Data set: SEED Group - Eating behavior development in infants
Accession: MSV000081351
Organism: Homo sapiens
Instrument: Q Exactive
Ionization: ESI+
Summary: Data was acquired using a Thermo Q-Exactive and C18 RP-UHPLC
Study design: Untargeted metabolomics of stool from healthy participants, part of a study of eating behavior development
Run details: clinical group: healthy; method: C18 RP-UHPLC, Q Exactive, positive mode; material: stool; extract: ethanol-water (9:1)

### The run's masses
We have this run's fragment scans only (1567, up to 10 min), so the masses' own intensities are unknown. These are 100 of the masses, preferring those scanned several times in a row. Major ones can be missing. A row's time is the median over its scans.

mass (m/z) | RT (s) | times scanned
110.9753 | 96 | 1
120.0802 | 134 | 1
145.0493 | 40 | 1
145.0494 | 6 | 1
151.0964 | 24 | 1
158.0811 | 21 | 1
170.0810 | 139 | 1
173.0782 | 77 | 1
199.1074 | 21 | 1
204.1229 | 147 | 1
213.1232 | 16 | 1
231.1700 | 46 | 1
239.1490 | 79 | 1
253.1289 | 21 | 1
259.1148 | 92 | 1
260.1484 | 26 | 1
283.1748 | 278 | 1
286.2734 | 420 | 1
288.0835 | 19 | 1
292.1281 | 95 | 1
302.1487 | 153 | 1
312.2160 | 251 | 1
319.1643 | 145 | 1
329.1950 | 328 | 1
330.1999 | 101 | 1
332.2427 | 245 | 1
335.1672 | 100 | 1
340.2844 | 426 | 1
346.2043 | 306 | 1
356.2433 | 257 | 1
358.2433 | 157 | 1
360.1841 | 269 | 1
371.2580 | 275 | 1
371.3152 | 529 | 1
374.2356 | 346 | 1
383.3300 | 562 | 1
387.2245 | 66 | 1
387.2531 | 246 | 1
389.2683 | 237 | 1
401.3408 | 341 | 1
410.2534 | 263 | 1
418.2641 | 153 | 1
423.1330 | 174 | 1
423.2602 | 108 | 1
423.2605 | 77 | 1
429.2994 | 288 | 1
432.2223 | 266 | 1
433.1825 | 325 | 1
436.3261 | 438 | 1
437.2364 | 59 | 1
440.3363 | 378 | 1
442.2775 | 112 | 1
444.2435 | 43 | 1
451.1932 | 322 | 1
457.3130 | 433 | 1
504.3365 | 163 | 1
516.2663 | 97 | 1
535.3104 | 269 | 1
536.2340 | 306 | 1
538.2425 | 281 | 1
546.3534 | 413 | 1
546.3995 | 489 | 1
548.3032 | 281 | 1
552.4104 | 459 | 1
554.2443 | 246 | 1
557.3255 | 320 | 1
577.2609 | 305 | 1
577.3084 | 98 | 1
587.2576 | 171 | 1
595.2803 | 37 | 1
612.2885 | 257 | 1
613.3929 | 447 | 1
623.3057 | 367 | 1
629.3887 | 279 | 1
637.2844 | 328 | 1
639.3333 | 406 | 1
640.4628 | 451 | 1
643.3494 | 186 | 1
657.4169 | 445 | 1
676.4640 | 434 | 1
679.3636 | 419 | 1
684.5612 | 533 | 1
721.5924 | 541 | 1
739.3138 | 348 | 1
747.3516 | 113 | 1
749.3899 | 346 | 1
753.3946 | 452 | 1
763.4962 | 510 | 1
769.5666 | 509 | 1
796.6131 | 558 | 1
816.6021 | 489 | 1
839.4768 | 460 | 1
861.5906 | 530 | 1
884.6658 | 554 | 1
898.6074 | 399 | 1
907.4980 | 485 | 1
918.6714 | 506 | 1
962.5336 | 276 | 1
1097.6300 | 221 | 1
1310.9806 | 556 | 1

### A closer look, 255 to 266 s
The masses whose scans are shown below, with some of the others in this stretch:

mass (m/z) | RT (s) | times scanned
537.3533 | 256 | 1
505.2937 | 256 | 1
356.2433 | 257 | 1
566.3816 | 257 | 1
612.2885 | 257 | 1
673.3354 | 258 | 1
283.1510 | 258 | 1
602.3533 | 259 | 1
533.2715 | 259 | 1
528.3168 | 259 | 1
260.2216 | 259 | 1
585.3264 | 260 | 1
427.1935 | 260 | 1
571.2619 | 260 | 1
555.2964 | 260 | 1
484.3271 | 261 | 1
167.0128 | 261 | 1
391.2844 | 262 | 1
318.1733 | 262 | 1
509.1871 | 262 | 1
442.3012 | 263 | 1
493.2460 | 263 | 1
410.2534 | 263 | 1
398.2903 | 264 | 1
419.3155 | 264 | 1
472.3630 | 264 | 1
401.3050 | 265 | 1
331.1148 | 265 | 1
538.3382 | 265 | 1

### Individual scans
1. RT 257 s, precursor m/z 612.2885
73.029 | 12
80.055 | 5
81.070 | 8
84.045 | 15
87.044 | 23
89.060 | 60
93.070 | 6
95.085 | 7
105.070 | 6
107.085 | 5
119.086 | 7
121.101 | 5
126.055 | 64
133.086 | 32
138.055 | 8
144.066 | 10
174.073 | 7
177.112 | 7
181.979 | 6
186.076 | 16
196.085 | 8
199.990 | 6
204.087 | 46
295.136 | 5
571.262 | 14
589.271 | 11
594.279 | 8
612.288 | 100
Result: Mass differences fit H2O to 594.279. Fragments with one fitting formula: 144.066 C6H10NO3+, 138.055 C7H8NO2+, 126.055 C6H8NO2+, 121.101 C9H13+, 119.086 C9H11+, 107.085 C8H11+, 105.070 C8H9+, 95.085 C7H11+, 93.070 C7H9+, 89.060 C4H9O2+, 87.044 C4H7O2+, 84.045 C4H6NO+, 81.070 C6H9+, 73.029 C3H5O2+. Possible markers: 89.060 (polyethylene glycol unit), 84.045 (glutamate or glutamine fragment).

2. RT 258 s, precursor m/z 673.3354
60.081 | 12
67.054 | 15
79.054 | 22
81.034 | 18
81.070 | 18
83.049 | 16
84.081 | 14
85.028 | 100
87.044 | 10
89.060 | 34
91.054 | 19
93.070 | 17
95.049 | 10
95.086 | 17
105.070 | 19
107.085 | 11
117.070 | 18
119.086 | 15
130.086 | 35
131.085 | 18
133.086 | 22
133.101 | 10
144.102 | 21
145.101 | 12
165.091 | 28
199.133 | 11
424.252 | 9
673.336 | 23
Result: Fragments with one fitting formula: 145.101 C11H13+, 144.102 C7H14NO2+, 131.085 C10H11+, 130.086 C6H12NO2+, 119.086 C9H11+, 117.070 C9H9+, 107.085 C8H11+, 105.070 C8H9+, 95.086 C7H11+, 93.070 C7H9+, 91.054 C7H7+, 89.060 C4H9O2+, 87.044 C4H7O2+, 85.028 C4H5O2+, 84.081 C5H10N+, 83.049 C5H7O+, 81.070 C6H9+, 81.034 C5H5O+, 79.054 C6H7+, 67.054 C5H7+, 60.081 C3H10N+. Possible markers: 91.054 (benzyl or tropylium), 89.060 (polyethylene glycol unit), 85.028 (the acylcarnitine marker).

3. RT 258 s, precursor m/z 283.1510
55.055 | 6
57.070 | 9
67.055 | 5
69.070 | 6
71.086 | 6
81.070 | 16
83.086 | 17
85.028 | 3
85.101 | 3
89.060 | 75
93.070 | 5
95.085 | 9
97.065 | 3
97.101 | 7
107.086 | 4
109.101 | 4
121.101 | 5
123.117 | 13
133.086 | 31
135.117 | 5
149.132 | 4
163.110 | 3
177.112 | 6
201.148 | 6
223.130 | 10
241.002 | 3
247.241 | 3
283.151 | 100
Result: Best ion formula, uncertain: C13H24NaO5+.
Peak formulas, by exact mass: 55.055 C4H7+ | 57.070 C4H9+ | 67.055 C5H7+ | 69.070 C5H9+ | 71.086 C5H11+ | 81.070 C6H9+ | 83.086 C6H11+ | 85.101 C6H13+ loss of C7H11NaO5 | 89.060 C4H9O2+ loss of C9H15NaO3 | 93.070 C7H9+ | 95.085 C7H11+ loss of C6H13NaO5 | 97.101 C7H13+ loss of C6H11NaO5 | 107.086 C8H11+ | 109.101 C8H13+ loss of C5H11NaO5 | 121.101 C9H13+ | 123.117 C9H15+ loss of C4H9NaO5 | 135.117 C10H15+ | 149.132 C11H17+ | 177.112 C8H17O4+ loss of C5H7NaO | 201.148 C11H21O3+ loss of C2H3NaO2 | 223.130 C11H20NaO3+ loss of C2H4O2 | 283.151 C13H24NaO5+ (precursor)

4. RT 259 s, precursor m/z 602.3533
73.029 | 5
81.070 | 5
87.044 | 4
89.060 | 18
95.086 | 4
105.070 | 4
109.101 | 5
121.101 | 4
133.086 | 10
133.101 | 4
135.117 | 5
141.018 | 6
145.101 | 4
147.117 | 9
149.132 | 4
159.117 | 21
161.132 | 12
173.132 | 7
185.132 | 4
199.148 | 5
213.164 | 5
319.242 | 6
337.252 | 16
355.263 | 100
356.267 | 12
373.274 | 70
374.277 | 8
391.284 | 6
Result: The ion is C30H52NO11+.

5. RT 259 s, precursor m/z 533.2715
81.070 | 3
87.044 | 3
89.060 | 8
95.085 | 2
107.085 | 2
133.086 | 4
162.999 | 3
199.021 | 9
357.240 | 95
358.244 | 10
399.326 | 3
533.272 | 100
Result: Likely formula C27H42O9 ([M+Na]+, ion C27H42NaO9+). Likely class: Steroids and steroid derivatives.
Peak formulas, by exact mass: 89.060 C4H9O2+ | 199.021 C6H8NaO6+ | 357.240 C21H34NaO3+ loss of C6H8O6 | 533.272 C27H42NaO9+ (precursor)
Candidates for C27H42O9 [M+Na]+, with the chance of each: 17alpha-hydroxypregnanolone glucuronide, CC(=O)C1(O)CCC2C3CCC4CC(OC5OC(C(=O)O)C(O)C(O)C5O)CCC4(C)C3CCC21C, p=0.08 | CC12CCC(O)CC1CCC1C2CCC2(C)C(C(=O)COC3OC(C(=O)O)C(O)C(O)C3O)CCC12, p=0.06 | other, p=0.86

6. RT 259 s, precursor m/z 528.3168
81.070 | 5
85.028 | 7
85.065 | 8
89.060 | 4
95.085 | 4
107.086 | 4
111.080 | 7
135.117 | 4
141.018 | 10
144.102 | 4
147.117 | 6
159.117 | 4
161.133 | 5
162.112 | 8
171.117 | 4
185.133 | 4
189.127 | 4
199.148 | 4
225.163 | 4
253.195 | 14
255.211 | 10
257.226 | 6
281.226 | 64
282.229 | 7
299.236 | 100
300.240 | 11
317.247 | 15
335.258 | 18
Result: Comes out with scan 5, and the two masses fit one molecule, C27H42O9, as [M+Na]+ there and [M+NH4]+ here. That would make the ion C27H46NO9+.
Peak formulas, by exact mass: 81.070 C6H9+ | 85.028 C4H5O2+ | 85.065 C5H9O+ | 89.060 C4H9O2+ | 95.085 C7H11+ | 111.080 C7H11O+ | 135.117 C10H15+ | 141.018 C6H5O4+ | 147.117 C11H15+ | 159.117 C12H15+ | 161.133 C12H17+ | 162.112 C7H16NO3+ | 253.195 C19H25+ | 255.211 C19H27+ | 257.226 C19H29+ | 281.226 C21H29+ | 299.236 C21H31O+ | 317.247 C21H33O2+ | 335.258 C21H35O3+ loss of C6H11NO6

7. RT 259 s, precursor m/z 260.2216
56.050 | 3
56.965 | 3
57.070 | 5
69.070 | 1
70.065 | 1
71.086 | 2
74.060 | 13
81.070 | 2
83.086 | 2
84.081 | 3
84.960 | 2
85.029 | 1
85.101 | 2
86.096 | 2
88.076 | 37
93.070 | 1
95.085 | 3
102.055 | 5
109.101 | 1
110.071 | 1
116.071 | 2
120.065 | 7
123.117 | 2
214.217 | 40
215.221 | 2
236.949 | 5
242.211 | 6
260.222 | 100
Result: Likely formula C14H29NO3 ([M+H]+, ion C14H30NO3+). Likely class: Carboxylic acids and derivatives.
Peak formulas, by exact mass: 56.050 C3H6N+ | 57.070 C4H9+ | 71.086 C5H11+ loss of C9H19NO3 | 74.060 C3H8NO+ loss of C11H22O2 | 81.070 C6H9+ | 83.086 C6H11+ loss of C8H19NO3 | 84.081 C5H10N+ loss of C9H20O3 | 85.101 C6H13+ loss of C8H17NO3 | 86.096 C5H12N+ loss of C9H18O3 | 88.076 C4H10NO+ loss of C10H20O2 | 95.085 C7H11+ | 102.055 C4H8NO2+ loss of C10H22O | 120.065 C4H10NO3+ loss of C10H20 | 123.117 C9H15+ | 214.217 C13H28NO+ loss of CH2O2 | 242.211 C14H28NO2+ loss of H2O | 260.222 C14H30NO3+ (precursor)
Candidates for C14H29NO3 [M+H]+, with the chance of each: CCCCCCCCCCN(CCO)CC(=O)O (in silico), p=0.07 | CCCCCCCCCCNC(C(=O)O)C(C)O, p=0.04 | other, p=0.89

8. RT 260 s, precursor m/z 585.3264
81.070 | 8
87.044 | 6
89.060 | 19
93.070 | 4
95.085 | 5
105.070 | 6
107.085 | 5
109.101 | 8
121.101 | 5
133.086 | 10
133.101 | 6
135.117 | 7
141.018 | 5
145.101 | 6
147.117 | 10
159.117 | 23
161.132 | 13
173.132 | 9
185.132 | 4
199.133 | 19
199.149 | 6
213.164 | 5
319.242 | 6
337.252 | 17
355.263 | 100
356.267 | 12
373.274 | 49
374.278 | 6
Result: Likely formula C30H48O11 ([M+H]+, ion C30H49O11+). Likely class: Steroids and steroid derivatives.
Peak formulas, by exact mass: 81.070 C6H9+ | 87.044 C4H7O2+ | 89.060 C4H9O2+ | 93.070 C7H9+ | 95.085 C7H11+ | 105.070 C8H9+ | 107.085 C8H11+ | 109.101 C8H13+ | 121.101 C9H13+ | 135.117 C10H15+ | 141.018 C6H5O4+ | 145.101 C11H13+ | 147.117 C11H15+ | 159.117 C12H15+ | 161.132 C12H17+ | 173.132 C13H17+ | 185.132 C14H17+ | 199.133 C11H19O3+ | 199.149 C15H19+ | 213.164 C16H21+ | 319.242 C24H31+ | 355.263 C24H35O2+ | 373.274 C24H37O3+
Candidates for C30H48O11 [M+H]+, with the chance of each: hyocholate 6-O-(beta-glucuronate), CC(CCC(=O)O)C1CCC2C3C(O)C(OC4OC(C(=O)O)C(O)C(O)C4O)C4CC(O)CCC4(C)C3CCC12C, p=0.08 | CC(CCC(=O)O)C1CCC2C3C(OC4OC(C(=O)O)C(O)C(O)C4O)C(O)C4CC(O)CCC4(C)C3CCC12C, p=0.06 | other, p=0.86

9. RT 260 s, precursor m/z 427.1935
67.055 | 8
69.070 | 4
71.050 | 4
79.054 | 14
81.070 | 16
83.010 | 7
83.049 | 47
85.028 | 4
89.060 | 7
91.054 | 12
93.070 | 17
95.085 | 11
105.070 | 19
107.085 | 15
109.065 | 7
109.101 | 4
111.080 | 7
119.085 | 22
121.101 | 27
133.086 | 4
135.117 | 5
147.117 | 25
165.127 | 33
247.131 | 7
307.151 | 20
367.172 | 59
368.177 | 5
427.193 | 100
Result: Likely formula C19H32O9 ([M+Na]+, ion C19H32NaO9+). Likely class: Carboxylic acids and derivatives.
Peak formulas, by exact mass: 67.055 C5H7+ | 69.070 C5H9+ | 71.050 C4H7O+ | 79.054 C6H7+ | 81.070 C6H9+ | 83.010 C2H4NaO2+ | 83.049 C5H7O+ | 85.028 C4H5O2+ | 89.060 C4H9O2+ | 91.054 C7H7+ | 93.070 C7H9+ | 95.085 C7H11+ | 105.070 C8H9+ | 107.085 C8H11+ | 109.065 C7H9O+ | 109.101 C8H13+ | 111.080 C7H11O+ | 119.085 C9H11+ | 121.101 C9H13+ | 135.117 C10H15+ | 147.117 C11H15+ | 165.127 C11H17O+ | 247.131 C13H20NaO3+ loss of C6H12O6 | 307.151 C15H24NaO5+ loss of C4H8O4 | 367.172 C17H28NaO7+ loss of C2H4O2 | 427.193 C19H32NaO9+ (precursor)

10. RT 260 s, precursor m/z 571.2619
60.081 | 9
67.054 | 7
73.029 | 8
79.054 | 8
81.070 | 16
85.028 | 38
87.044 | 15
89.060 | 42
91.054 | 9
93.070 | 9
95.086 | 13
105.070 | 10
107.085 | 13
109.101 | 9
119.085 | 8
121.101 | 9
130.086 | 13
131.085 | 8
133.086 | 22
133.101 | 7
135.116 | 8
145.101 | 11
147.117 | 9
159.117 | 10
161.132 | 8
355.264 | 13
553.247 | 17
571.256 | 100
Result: Fragments with one fitting formula: 161.132 C12H17+, 159.117 C12H15+, 147.117 C11H15+, 145.101 C11H13+, 135.116 C10H15+, 131.085 C10H11+, 130.086 C6H12NO2+, 121.101 C9H13+, 119.085 C9H11+, 109.101 C8H13+, 107.085 C8H11+, 105.070 C8H9+, 95.086 C7H11+, 93.070 C7H9+, 91.054 C7H7+, 89.060 C4H9O2+, 87.044 C4H7O2+, 85.028 C4H5O2+, 81.070 C6H9+, 79.054 C6H7+, 73.029 C3H5O2+, 67.054 C5H7+, 60.081 C3H10N+. Possible markers: 91.054 (benzyl or tropylium), 89.060 (polyethylene glycol unit), 85.028 (the acylcarnitine marker).

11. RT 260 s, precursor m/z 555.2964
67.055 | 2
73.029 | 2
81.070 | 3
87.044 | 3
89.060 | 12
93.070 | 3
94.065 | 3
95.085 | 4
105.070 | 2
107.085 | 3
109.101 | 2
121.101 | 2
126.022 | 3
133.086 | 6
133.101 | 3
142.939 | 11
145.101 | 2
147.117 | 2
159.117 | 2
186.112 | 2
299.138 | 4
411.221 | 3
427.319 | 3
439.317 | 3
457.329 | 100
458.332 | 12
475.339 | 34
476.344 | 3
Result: Likely formula C27H48O8S ([M+Na]+, ion C27H48NaO8S+). Likely class: Steroids and steroid derivatives.
Peak formulas, by exact mass: 457.329 C27H46NaO4+ loss of H2O4S | 475.339 C27H48NaO5+ loss of SO3

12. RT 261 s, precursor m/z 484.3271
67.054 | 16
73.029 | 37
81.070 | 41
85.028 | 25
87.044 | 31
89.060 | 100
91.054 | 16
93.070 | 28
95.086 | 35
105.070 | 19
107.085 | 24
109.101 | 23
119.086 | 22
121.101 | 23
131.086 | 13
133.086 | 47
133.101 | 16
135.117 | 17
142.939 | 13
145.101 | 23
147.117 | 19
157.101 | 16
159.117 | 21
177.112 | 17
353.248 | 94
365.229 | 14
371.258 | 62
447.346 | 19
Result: Best ion formula, uncertain: C26H46NO7+.
Peak formulas, by exact mass: 67.054 C5H7+ | 73.029 C3H5O2+ | 81.070 C6H9+ | 85.028 C4H5O2+ | 87.044 C4H7O2+ | 91.054 C7H7+ | 93.070 C7H9+ | 95.086 C7H11+ | 105.070 C8H9+ | 107.085 C8H11+ | 109.101 C8H13+ | 119.086 C9H11+ | 121.101 C9H13+ | 131.086 C10H11+ | 135.117 C10H15+ | 145.101 C11H13+ | 147.117 C11H15+ | 157.101 C12H13+ | 159.117 C12H15+ | 353.248 C24H33O2+ | 371.258 C24H35O3+

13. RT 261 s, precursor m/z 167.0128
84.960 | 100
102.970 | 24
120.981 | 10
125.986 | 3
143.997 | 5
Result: Reads as inorganic or metal-containing ion.

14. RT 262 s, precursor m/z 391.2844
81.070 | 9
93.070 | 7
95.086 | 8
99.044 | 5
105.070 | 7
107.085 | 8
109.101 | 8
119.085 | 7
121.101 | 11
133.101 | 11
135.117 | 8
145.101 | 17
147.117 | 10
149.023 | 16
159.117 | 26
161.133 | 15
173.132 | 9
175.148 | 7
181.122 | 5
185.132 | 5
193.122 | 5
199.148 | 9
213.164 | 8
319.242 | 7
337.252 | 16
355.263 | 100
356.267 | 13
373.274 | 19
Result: Likely formula C24H38O4 ([M+H]+, ion C24H39O4+). Likely class: Steroids and steroid derivatives.
Peak formulas, by exact mass: 81.070 C6H9+ | 93.070 C7H9+ | 95.086 C7H11+ | 99.044 C5H7O2+ | 105.070 C8H9+ | 107.085 C8H11+ | 109.101 C8H13+ | 119.085 C9H11+ | 121.101 C9H13+ | 135.117 C10H15+ | 145.101 C11H13+ | 147.117 C11H15+ | 149.023 C8H5O3+ | 159.117 C12H15+ | 161.133 C12H17+ | 173.132 C13H17+ | 175.148 C13H19+ | 181.122 C11H17O2+ | 185.132 C14H17+ | 193.122 C12H17O2+ loss of C12H22O2 | 199.148 C15H19+ loss of C9H20O4 | 213.164 C16H21+ loss of C8H18O4 | 319.242 C24H31+ | 337.252 C24H33O+ loss of 3 H2O | 355.263 C24H35O2+ loss of 2 H2O | 373.274 C24H37O3+ loss of H2O
Candidates for C24H38O4 [M+H]+, with the chance of each: CC(CCC(=O)O)C1CCC2C3CC(=O)C4CC(O)CCC4(C)C3CCC12C, p=0.09 | 3beta,7beta-Dihydroxychol-5-en-24-oic Acid, CC(CCC(=O)O)C1CCC2C3C(O)C=C4CC(O)CCC4(C)C3CCC12C, p=0.05 | other, p=0.86

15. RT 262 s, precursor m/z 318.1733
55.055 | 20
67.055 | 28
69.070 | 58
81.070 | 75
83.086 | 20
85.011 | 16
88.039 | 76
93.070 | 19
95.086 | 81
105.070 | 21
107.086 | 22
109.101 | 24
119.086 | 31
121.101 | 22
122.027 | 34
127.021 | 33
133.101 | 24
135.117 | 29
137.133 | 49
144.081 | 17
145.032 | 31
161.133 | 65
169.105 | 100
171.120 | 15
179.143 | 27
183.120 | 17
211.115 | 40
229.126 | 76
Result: The ion is C15H28NO4S+. Likely class: Carboxylic acids and derivatives.
Peak formulas, by exact mass: 55.055 C4H7+ | 67.055 C5H7+ | 69.070 C5H9+ | 81.070 C6H9+ | 83.086 C6H11+ | 85.011 C4H5S+ | 88.039 C3H6NO2+ | 93.070 C7H9+ | 95.086 C7H11+ | 105.070 C8H9+ | 107.086 C8H11+ | 109.101 C8H13+ | 119.086 C9H11+ | 121.101 C9H13+ loss of C6H15NO4S | 122.027 C3H8NO2S+ loss of C12H20O2 | 127.021 C6H7OS+ loss of C9H21NO3 | 135.117 C10H15+ loss of C5H13NO4S | 137.133 C10H17+ loss of C5H11NO4S | 144.081 C10H10N+ | 145.032 C6H9O2S+ loss of C9H19NO2 | 161.133 C12H17+ | 169.105 C10H17S+ loss of C5H11NO4 | 171.120 C10H19S+ loss of C5H9NO4 | 179.143 C12H19O+ loss of C3H9NO3S | 183.120 C11H19S+ loss of C4H9NO4 | 211.115 C12H19OS+ loss of C3H9NO3 | 229.126 C12H21O2S+ loss of C3H7NO2

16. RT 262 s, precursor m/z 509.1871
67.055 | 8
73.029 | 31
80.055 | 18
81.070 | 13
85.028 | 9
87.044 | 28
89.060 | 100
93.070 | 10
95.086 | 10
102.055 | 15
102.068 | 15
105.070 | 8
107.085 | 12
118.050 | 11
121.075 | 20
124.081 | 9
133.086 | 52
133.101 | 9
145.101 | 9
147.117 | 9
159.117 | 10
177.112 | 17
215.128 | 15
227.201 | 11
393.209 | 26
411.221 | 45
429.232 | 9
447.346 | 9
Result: Fragments with one fitting formula: 159.117 C12H15+, 147.117 C11H15+, 145.101 C11H13+, 121.075 C7H9N2+, 118.050 C4H8NO3+, 107.085 C8H11+, 105.070 C8H9+, 102.055 C4H8NO2+, 95.086 C7H11+, 93.070 C7H9+, 89.060 C4H9O2+, 87.044 C4H7O2+, 85.028 C4H5O2+, 81.070 C6H9+, 73.029 C3H5O2+, 67.055 C5H7+. Possible markers: 89.060 (polyethylene glycol unit).

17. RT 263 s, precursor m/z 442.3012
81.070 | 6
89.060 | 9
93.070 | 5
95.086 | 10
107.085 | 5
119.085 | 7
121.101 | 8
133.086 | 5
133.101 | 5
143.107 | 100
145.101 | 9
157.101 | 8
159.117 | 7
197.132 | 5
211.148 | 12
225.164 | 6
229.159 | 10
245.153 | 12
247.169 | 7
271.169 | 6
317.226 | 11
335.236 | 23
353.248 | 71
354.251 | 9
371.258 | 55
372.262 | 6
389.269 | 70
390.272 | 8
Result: Tentatively CCCCCC(=O)OCCOCCOCCOCCOCCOCCOCCO (C20H40O9, [M+NH4]+). Some main peaks are unassigned, so the spectrum may be mixed.

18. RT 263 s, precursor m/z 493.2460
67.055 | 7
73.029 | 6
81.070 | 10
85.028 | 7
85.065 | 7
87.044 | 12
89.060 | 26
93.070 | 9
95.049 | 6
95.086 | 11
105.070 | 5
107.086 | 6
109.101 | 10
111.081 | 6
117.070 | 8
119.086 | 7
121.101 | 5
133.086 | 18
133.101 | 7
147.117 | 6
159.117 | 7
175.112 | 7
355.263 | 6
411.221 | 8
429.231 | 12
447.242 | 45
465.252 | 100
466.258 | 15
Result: Mass differences fit CO to 465.252, CH2O2 to 447.242, CH2O2 + H2O to 429.231. Fragments with one fitting formula: 159.117 C12H15+, 147.117 C11H15+, 121.101 C9H13+, 119.086 C9H11+, 117.070 C9H9+, 111.081 C7H11O+, 109.101 C8H13+, 107.086 C8H11+, 105.070 C8H9+, 95.086 C7H11+, 95.049 C6H7O+, 93.070 C7H9+, 89.060 C4H9O2+, 87.044 C4H7O2+, 85.065 C5H9O+, 85.028 C4H5O2+, 81.070 C6H9+, 73.029 C3H5O2+, 67.055 C5H7+. Possible markers: 89.060 (polyethylene glycol unit). Formula candidates: C23H41O9S+ 0.20.

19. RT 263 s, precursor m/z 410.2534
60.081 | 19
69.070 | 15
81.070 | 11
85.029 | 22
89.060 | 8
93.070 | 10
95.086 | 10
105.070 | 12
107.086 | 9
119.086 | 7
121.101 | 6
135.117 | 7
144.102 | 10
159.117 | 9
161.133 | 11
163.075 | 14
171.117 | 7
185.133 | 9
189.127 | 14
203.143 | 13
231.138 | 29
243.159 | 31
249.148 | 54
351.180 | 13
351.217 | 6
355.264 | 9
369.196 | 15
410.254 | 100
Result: Fragments are those of a acylcarnitine. Mass fits CAR 15:4;O2, C22H35NO6, as [M+H]+.
Peak formulas, by exact mass: 60.081 C3H10N+ | 69.070 C5H9+ | 81.070 C6H9+ | 85.029 C4H5O2+ | 93.070 C7H9+ | 95.086 C7H11+ | 105.070 C8H9+ | 107.086 C8H11+ | 119.086 C9H11+ | 121.101 C9H13+ | 135.117 C10H15+ | 144.102 C7H14NO2+ | 159.117 C12H15+ | 161.133 C12H17+ | 163.075 C10H11O2+ | 171.117 C13H15+ | 185.133 C14H17+ | 189.127 C13H17O+ | 203.143 C14H19O+ | 231.138 C15H19O2+ loss of C7H17NO4 | 243.159 C13H23O4+ loss of C9H13NO2 | 249.148 C15H21O3+ loss of C7H15NO3 | 351.180 C19H27O6+ loss of C3H9N | 351.217 C20H31O5+ loss of C2H5NO | 410.254 C22H36NO6+ (precursor)

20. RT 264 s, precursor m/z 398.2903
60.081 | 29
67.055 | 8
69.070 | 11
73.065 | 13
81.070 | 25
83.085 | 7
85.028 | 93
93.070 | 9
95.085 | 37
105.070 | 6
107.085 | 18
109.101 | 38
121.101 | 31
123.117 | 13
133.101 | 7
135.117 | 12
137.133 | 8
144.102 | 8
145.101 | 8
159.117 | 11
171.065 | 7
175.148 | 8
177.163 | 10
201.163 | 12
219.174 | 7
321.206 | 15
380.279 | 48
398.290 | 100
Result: acylcarnitine; CAR 15:2;O; C22H39NO5; [M+H]+.
Peak formulas, by exact mass: 60.081 C3H10N+ | 67.055 C5H7+ | 69.070 C5H9+ | 73.065 C4H9O+ | 81.070 C6H9+ | 83.085 C6H11+ | 85.028 C4H5O2+ | 93.070 C7H9+ | 95.085 C7H11+ | 105.070 C8H9+ | 107.085 C8H11+ | 109.101 C8H13+ | 121.101 C9H13+ | 123.117 C9H15+ | 135.117 C10H15+ | 137.133 C10H17+ | 144.102 C7H14NO2+ | 145.101 C11H13+ | 159.117 C12H15+ | 171.065 C8H11O4+ | 175.148 C13H19+ | 177.163 C13H21+ | 201.163 C15H21+ | 219.174 C15H23O+ loss of C7H17NO4 | 321.206 C19H29O4+ | 380.279 C22H38NO4+ loss of H2O | 398.290 C22H40NO5+ (precursor)

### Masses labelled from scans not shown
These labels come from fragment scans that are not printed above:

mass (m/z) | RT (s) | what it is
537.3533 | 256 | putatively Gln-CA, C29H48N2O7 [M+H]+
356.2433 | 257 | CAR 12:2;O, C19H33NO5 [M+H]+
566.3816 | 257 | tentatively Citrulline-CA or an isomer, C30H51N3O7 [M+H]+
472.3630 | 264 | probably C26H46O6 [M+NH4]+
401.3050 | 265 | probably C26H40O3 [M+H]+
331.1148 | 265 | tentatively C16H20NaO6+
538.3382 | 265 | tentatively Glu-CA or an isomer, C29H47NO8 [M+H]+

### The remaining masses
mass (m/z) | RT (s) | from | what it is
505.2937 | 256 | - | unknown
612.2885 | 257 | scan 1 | unknown
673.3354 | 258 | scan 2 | unknown
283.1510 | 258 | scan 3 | tentatively C13H24NaO5+
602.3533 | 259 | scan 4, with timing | probably [M+NH4]+ of the molecule that gives 585.3264 (C30H48O11)
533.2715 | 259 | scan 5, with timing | probably [M+Na]+ of the molecule that gives 528.3168 (C27H42O9)
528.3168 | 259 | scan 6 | probably C27H42O9 [M+NH4]+
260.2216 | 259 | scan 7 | probably C14H29NO3 [M+H]+
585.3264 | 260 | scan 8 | probably C30H48O11 [M+H]+
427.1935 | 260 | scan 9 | probably C19H32O9 [M+Na]+
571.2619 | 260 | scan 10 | unknown
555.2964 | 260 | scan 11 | probably C27H48O8S [M+Na]+
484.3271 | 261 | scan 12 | tentatively C26H46NO7+
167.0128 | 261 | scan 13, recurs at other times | probably an inorganic or metal-containing ion (perhaps background, or a peak's tail)
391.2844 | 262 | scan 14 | probably C24H38O4 [M+H]+
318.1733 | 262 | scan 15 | C15H28NO4S+
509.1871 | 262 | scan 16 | unknown
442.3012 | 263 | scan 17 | tentatively CCCCCC(=O)OCCOCCOCCOCCOCCOCCOCCO, C20H40O9 [M+NH4]+ (the spectrum may be mixed), usually a lab contaminant
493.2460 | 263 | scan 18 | unknown
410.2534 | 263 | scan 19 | CAR 15:4;O2, C22H35NO6 [M+H]+
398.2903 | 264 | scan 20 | CAR 15:2;O, C22H39NO5 [M+H]+
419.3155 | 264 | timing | probably [M+H-2H2O]+ of the molecule that gives 472.3630 (C26H46O6)

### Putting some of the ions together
- At 259 s, 2 masses probably come from one molecule, C27H42O9: 528.3168 [M+NH4]+ and 533.2715 [M+Na]+.
- At 260 s, 2 masses probably come from one molecule, C30H48O11: 585.3264 [M+H]+ and 602.3533 [M+NH4]+.
- At 264 s, 2 masses probably come from one molecule, C26H46O6: 472.3630 [M+NH4]+ and 419.3155 [M+H-2H2O]+.